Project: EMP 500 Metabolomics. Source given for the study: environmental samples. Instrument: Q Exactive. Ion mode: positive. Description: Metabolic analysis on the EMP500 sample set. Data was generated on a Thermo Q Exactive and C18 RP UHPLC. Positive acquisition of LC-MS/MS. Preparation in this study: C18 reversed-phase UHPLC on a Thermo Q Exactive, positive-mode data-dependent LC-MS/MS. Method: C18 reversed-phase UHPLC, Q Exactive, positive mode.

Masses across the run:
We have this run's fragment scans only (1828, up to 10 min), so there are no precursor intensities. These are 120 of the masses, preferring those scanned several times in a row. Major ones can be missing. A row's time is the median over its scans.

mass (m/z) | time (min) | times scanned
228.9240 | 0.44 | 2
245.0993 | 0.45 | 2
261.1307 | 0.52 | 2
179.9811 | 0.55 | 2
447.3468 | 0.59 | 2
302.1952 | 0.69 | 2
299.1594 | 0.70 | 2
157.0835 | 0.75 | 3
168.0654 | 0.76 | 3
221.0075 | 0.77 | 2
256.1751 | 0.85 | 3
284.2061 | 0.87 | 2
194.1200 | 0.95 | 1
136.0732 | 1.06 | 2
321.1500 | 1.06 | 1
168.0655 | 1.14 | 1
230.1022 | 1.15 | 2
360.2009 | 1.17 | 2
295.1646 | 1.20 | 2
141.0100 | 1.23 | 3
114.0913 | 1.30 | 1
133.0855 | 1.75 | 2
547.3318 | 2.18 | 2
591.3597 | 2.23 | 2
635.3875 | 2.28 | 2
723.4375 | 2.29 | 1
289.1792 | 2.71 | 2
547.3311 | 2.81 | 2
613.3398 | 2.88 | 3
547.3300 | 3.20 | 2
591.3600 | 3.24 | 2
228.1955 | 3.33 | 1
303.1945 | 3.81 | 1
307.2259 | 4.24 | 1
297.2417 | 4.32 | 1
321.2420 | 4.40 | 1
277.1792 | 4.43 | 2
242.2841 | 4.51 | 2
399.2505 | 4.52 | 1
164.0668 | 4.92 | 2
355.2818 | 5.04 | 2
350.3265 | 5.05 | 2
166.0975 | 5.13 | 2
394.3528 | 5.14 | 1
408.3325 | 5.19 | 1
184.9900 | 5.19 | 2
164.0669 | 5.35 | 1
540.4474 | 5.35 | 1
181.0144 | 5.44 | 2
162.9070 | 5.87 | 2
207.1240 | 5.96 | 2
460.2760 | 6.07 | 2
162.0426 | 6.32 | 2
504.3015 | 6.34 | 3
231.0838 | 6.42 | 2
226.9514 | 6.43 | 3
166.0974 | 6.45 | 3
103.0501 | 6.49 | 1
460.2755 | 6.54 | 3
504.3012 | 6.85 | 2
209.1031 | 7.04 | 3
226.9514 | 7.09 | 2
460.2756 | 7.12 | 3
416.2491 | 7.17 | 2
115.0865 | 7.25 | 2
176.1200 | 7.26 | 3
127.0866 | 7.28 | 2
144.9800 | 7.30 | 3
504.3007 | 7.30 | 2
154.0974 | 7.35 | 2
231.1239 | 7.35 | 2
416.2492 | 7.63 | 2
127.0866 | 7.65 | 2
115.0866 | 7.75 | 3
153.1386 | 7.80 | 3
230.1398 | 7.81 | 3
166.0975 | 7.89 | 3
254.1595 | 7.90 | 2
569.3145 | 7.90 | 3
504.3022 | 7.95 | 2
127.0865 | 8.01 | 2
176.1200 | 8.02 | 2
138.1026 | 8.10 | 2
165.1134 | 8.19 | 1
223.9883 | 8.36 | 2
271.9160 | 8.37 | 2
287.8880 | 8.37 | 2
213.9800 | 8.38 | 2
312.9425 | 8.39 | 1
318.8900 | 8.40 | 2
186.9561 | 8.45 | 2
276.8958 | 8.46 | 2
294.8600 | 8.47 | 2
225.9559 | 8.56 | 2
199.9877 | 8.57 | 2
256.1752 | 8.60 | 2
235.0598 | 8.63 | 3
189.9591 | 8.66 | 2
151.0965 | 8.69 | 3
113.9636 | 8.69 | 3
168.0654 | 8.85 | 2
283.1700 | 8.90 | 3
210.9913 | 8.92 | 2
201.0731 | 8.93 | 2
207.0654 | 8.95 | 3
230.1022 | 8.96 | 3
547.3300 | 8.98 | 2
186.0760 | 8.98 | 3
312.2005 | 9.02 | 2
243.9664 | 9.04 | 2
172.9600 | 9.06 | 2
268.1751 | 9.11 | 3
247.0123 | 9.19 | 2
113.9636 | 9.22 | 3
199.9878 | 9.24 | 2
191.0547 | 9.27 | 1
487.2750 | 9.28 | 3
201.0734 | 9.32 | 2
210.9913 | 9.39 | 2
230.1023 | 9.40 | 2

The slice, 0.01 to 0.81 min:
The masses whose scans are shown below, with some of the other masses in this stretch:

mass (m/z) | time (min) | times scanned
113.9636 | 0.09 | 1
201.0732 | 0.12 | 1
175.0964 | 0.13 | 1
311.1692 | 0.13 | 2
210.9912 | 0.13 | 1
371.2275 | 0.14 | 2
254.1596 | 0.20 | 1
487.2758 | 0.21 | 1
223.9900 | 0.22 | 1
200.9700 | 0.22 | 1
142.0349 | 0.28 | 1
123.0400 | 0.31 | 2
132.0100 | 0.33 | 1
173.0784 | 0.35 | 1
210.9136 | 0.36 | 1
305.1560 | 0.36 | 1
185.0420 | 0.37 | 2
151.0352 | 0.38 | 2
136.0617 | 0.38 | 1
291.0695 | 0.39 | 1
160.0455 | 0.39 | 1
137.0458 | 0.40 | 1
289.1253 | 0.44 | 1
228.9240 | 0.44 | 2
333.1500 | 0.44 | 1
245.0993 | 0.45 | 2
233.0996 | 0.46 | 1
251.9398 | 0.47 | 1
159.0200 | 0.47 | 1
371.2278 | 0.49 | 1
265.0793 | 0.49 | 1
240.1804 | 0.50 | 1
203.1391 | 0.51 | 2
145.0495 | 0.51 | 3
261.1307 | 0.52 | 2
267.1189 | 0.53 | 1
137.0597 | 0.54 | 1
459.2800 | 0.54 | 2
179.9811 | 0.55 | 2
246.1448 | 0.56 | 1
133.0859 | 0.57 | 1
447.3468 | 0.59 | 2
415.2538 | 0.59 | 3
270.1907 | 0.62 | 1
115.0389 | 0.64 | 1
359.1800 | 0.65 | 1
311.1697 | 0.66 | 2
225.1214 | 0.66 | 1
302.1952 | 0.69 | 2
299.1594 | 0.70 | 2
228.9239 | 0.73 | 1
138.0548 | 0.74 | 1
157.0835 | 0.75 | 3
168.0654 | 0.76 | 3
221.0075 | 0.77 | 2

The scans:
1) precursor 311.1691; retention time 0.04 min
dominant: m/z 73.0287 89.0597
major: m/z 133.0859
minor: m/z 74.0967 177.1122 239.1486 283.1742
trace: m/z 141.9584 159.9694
Ion C13H27O8+, likely [M+H]+ of C13H26O8; structure open. Estimated probability 0.98. Class: Carboxylic acids and derivatives.
Chance of each structure for C13H26O8 [M+H]+:
0.58 O=COCCOCCOCCOCCOCCOCCO
0.03 O=C(O)CCOCCOCCOCCOCCOCCO
0.39 something else
Annotated peaks:
73.0287 = C3H5O2+
89.0597 = C4H9O2+
177.1122 = C8H17O4+
239.1486 = C10H23O6+
283.1742 = C12H27O7+

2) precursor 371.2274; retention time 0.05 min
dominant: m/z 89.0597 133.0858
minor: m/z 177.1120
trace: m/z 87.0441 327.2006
The ion is C16H35O9+. Estimated probability 0.99. Class: Organooxygen compounds.
Annotated peaks:
87.0441 = C4H7O2+
89.0597 = C4H9O2+
177.1120 = C8H17O4+
327.2006 = C14H31O8+

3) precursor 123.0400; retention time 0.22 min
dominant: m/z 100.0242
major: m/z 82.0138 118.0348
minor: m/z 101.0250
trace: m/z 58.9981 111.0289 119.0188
Probably not a sample metabolite as such: magnesium adduct ion, MgC4H7N2O+. Estimated probability 0.89.

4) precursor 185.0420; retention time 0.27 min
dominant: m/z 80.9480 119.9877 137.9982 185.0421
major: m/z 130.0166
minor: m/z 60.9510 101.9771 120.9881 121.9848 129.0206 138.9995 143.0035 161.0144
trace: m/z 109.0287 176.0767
Best ion formula, uncertain: C6H10NaO5+. A better scan would help confirm this. Some main peaks are unassigned, so the spectrum may be mixed.

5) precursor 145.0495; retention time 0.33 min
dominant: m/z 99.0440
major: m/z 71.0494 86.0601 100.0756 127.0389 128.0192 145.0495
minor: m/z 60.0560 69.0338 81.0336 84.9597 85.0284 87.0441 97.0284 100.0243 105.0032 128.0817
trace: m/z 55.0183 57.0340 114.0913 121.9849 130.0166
The ion is C6H9O4+. Estimated probability 1.00.
Annotated peaks:
57.0340 = C3H5O+
69.0338 = C4H5O+
71.0494 = C4H7O+
81.0336 = C5H5O+
85.0284 = C4H5O2+
87.0441 = C4H7O2+
97.0284 = C5H5O2+
99.0440 = C5H7O2+
127.0389 = C6H7O3+
145.0495 = C6H9O4+ (precursor)

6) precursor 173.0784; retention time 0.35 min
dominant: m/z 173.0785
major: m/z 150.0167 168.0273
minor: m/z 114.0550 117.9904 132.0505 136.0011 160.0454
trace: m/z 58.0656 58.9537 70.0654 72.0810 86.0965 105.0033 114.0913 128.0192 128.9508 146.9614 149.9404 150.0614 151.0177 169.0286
Low-mass fragments fit 114.0550 C5H8NO2+, 70.0654 C4H8N+. Often a marker: 70.0654 (proline immonium); isomers are possible. No confident formula. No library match.

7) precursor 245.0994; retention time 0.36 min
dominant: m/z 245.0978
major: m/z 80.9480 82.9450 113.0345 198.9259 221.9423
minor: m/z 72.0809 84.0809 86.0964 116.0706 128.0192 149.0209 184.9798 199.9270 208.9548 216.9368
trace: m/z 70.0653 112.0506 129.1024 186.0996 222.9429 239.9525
Low-mass fragments fit 129.1024 C6H13N2O+, 116.0706 C5H10NO2+, 113.0345 C4H5N2O2+, 112.0506 C4H6N3O+, 86.0964 C5H12N+, 84.0809 C5H10N+, 72.0809 C4H10N+, 70.0653 C4H8N+. Often a marker: 86.0964 (leucine or isoleucine immonium); isomers are possible. No confident formula. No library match.

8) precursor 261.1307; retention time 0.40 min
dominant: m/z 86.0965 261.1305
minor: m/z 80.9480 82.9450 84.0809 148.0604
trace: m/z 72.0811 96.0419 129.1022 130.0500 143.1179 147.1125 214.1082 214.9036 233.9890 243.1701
Low-mass fragments fit 143.1179 C7H15N2O+, 129.1022 C6H13N2O+, 86.0965 C5H12N+, 84.0809 C5H10N+, 72.0811 C4H10N+. Often a marker: 86.0965 (leucine or isoleucine immonium), 84.0809 (lysine or pipecolate immonium); isomers are possible. Ranked ion formulas (unconfirmed): C8H17N6O4+, score 0.17. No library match.

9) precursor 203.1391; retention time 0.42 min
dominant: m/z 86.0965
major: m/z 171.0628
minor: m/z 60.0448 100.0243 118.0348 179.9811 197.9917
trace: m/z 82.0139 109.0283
Ion C9H19N2O3+, likely [M+H]+ of C9H18N2O3; structure open. Estimated probability 0.90. Class: Carboxylic acids and derivatives.
Chance of each structure for C9H18N2O3 [M+H]+:
0.08 Ala-Ile, CCC(C)C(NC(=O)C(C)N)C(=O)O
0.05 Ala-Leu, CC(C)CC(NC(=O)C(C)N)C(=O)O
0.87 something else
Annotated peaks:
60.0448 = C2H6NO+
86.0965 = C5H12N+

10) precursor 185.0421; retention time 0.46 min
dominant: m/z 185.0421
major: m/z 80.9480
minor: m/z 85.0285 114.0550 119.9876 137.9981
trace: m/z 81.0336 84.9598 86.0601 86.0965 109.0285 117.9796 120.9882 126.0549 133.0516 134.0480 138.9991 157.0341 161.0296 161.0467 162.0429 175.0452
Low-mass fragments fit 85.0285 C4H5O2+. No confident formula. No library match.

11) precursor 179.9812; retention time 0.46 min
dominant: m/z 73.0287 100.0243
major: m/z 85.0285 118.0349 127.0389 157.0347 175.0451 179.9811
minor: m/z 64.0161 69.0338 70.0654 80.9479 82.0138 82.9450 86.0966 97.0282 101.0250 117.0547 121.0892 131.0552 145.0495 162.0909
Neutral losses: SO3 to 100.0243. No confident formula. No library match.

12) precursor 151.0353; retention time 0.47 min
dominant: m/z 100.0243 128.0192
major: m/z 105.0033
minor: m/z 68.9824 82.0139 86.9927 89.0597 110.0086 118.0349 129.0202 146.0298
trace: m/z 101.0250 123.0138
Probably not a sample metabolite as such: magnesium adduct ion, MgC5H7N2O2+. Estimated probability 0.79.

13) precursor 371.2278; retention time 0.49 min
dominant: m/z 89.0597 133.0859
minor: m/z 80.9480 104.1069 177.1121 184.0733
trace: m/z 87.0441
Likely Octaethylene glycol, OCCOCCOCCOCCOCCOCCOCCOCCO (C16H34O9, [M+H]+). Estimated probability 0.72.
Chance of each structure for C16H34O9 [M+H]+:
0.72 Octaethylene glycol, OCCOCCOCCOCCOCCOCCOCCOCCO
0.28 something else
Annotated peaks:
87.0441 = C4H7O2+
89.0597 = C4H9O2+ from *CCOCCO
177.1121 = C8H17O4+ from *CCOCCOCCOCCO

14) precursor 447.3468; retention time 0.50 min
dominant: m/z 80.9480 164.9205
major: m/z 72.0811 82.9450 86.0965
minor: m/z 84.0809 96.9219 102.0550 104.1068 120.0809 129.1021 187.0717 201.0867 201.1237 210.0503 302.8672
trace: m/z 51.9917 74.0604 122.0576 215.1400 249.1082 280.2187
Low-mass fragments fit 129.1021 C6H13N2O+, 120.0809 C8H10N+, 104.1068 C5H14NO+, 102.0550 C4H8NO2+, 86.0965 C5H12N+, 84.0809 C5H10N+, 72.0811 C4H10N+. Often a marker: 86.0965 (leucine or isoleucine immonium); isomers are possible. No confident formula. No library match.

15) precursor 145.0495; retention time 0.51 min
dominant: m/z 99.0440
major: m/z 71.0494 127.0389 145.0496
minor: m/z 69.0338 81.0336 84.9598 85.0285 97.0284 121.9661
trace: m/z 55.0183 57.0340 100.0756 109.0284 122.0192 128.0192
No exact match. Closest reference: Monomethyl glutaric acid, COC(=O)CCCC(=O)O ([M+H-H2O]+ 129.0546), shifted by +15.9949 (+O). Ion formula C6H9O4+. The link is tentative.
Annotated peaks:
55.0183 = C3H3O+
57.0340 = C3H5O+
69.0338 = C4H5O+
71.0494 = C4H7O+
81.0336 = C5H5O+
85.0285 = C4H5O2+
97.0284 = C5H5O2+
99.0440 = C5H7O2+
127.0389 = C6H7O3+
145.0496 = C6H9O4+ (precursor)

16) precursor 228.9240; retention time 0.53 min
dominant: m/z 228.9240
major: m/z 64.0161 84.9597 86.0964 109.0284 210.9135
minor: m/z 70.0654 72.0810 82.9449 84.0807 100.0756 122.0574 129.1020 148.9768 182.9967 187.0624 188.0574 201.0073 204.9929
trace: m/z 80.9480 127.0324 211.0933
Reads as inorganic or metal-containing ion. A better scan would help confirm this. Estimated probability 0.78.

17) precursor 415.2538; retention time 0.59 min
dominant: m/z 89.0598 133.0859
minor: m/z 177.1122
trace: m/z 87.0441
Level 3: C18H38O10 | [M+H]+ | Nonaethylene glycol or isomer | OCCOCCOCCOCCOCCOCCOCCOCCOCCO. Compound class: Organic oxygen compounds > Organooxygen compounds.
Annotated peaks:
87.0441 = C4H7O2+
89.0598 = C4H9O2+
177.1122 = C8H17O4+

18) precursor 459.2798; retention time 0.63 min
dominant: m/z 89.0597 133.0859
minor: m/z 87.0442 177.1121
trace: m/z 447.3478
Tentatively decaethylene glycol, OCCOCCOCCOCCOCCOCCOCCOCCOCCOCCO (C20H42O11, [M+H]+). Estimated probability 0.67. Class: Organooxygen compounds.
Chance of each structure for C20H42O11 [M+H]+:
0.67 decaethylene glycol, OCCOCCOCCOCCOCCOCCOCCOCCOCCOCCO
0.33 something else
Annotated peaks:
87.0442 = C4H7O2+
89.0597 = C4H9O2+
177.1121 = C8H17O4+

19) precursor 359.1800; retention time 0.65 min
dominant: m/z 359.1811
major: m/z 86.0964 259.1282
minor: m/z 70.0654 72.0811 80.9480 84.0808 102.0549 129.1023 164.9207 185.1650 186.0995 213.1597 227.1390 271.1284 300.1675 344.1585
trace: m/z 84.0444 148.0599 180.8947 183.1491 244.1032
Neutral losses: C5H8O4 to 227.1390. Low-mass fragments fit 129.1023 C6H13N2O+, 102.0549 C4H8NO2+, 86.0964 C5H12N+, 84.0808 C5H10N+, 84.0444 C4H6NO+, 72.0811 C4H10N+, 70.0654 C4H8N+. Often a marker: 86.0964 (leucine or isoleucine immonium), 84.0808 (lysine or pipecolate immonium), 70.0654 (proline immonium); isomers are possible. Ranked ion formulas (unconfirmed): C16H27N2O7+, score 0.12. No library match.

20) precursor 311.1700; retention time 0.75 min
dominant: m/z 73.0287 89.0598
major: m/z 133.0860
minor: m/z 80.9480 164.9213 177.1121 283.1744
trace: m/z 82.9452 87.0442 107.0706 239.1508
Tentatively O=COCCOCCOCCOCCOCCOCCO or a related isomer (C13H26O8, [M+H]+). Estimated probability 0.52.
Chance of each structure for C13H26O8 [M+H]+:
0.40 O=COCCOCCOCCOCCOCCOCCO
0.60 something else
Annotated peaks:
73.0287 = C3H5O2+
87.0442 = C4H7O2+
89.0598 = C4H9O2+
177.1121 = C8H17O4+
283.1744 = C12H27O7+

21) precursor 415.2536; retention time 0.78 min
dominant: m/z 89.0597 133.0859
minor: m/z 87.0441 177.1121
Level 3: C18H38O10 | [M+H]+ | Nonaethylene glycol or isomer | OCCOCCOCCOCCOCCOCCOCCOCCOCCO. Class: Organooxygen compounds.
Annotated peaks:
87.0441 = C4H7O2+
89.0597 = C4H9O2+
177.1121 = C8H17O4+

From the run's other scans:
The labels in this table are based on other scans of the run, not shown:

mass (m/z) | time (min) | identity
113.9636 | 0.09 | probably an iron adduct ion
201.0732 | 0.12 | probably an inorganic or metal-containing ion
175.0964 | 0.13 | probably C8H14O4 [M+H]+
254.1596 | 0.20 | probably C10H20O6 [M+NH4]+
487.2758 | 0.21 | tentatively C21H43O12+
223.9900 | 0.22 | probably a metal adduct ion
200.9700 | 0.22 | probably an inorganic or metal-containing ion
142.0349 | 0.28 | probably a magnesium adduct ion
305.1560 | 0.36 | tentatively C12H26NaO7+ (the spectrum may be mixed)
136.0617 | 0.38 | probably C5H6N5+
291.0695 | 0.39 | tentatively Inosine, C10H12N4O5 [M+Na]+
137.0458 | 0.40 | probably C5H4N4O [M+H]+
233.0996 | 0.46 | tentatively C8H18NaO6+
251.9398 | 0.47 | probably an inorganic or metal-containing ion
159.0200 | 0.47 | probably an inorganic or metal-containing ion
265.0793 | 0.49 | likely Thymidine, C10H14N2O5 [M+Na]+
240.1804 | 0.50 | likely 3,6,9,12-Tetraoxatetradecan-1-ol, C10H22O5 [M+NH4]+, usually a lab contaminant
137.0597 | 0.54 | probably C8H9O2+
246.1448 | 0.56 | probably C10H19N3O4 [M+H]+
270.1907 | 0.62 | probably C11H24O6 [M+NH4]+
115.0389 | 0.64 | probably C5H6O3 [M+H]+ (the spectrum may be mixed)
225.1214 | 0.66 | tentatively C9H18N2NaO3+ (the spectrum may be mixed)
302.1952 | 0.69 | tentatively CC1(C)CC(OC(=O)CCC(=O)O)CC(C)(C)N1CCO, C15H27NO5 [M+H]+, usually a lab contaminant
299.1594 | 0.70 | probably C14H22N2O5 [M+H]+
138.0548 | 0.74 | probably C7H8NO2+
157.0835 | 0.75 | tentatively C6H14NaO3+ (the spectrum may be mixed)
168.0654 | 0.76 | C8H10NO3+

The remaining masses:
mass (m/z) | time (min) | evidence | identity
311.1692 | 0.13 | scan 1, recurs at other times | probably C13H26O8 [M+H]+ (perhaps background, or a peak's tail)
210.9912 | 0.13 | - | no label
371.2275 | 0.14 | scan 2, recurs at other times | C16H35O9+ (perhaps background, or a peak's tail)
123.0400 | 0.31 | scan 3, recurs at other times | probably a magnesium adduct ion (perhaps background, or a peak's tail)
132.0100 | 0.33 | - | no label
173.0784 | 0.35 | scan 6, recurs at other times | no label (perhaps background, or a peak's tail)
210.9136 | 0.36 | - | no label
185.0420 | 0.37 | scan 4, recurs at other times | tentatively C6H10NaO5+ (the spectrum may be mixed) (perhaps background, or a peak's tail)
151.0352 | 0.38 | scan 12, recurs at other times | probably a magnesium adduct ion (perhaps background, or a peak's tail)
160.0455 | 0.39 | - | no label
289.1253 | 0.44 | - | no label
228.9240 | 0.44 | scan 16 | probably an inorganic or metal-containing ion
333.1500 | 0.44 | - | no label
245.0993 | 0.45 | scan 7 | no label
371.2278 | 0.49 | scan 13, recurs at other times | likely Octaethylene glycol, C16H34O9 [M+H]+, usually a lab contaminant (perhaps background, or a peak's tail)
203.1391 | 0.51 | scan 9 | probably C9H18N2O3 [M+H]+
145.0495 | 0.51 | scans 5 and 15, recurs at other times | C6H9O4+ (perhaps background, or a peak's tail)
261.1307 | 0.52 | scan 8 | no label
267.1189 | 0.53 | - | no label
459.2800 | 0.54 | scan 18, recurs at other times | tentatively decaethylene glycol, C20H42O11 [M+H]+, usually a lab contaminant (perhaps background, or a peak's tail)
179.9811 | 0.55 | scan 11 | no label
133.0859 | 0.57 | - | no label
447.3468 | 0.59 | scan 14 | no label
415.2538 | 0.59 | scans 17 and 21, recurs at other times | tentatively Nonaethylene glycol or an isomer, C18H38O10 [M+H]+, usually a lab contaminant (perhaps background, or a peak's tail)
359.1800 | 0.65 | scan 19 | no label
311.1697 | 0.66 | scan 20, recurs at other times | tentatively O=COCCOCCOCCOCCOCCOCCO or an isomer, C13H26O8 [M+H]+, usually a lab contaminant (perhaps background, or a peak's tail)
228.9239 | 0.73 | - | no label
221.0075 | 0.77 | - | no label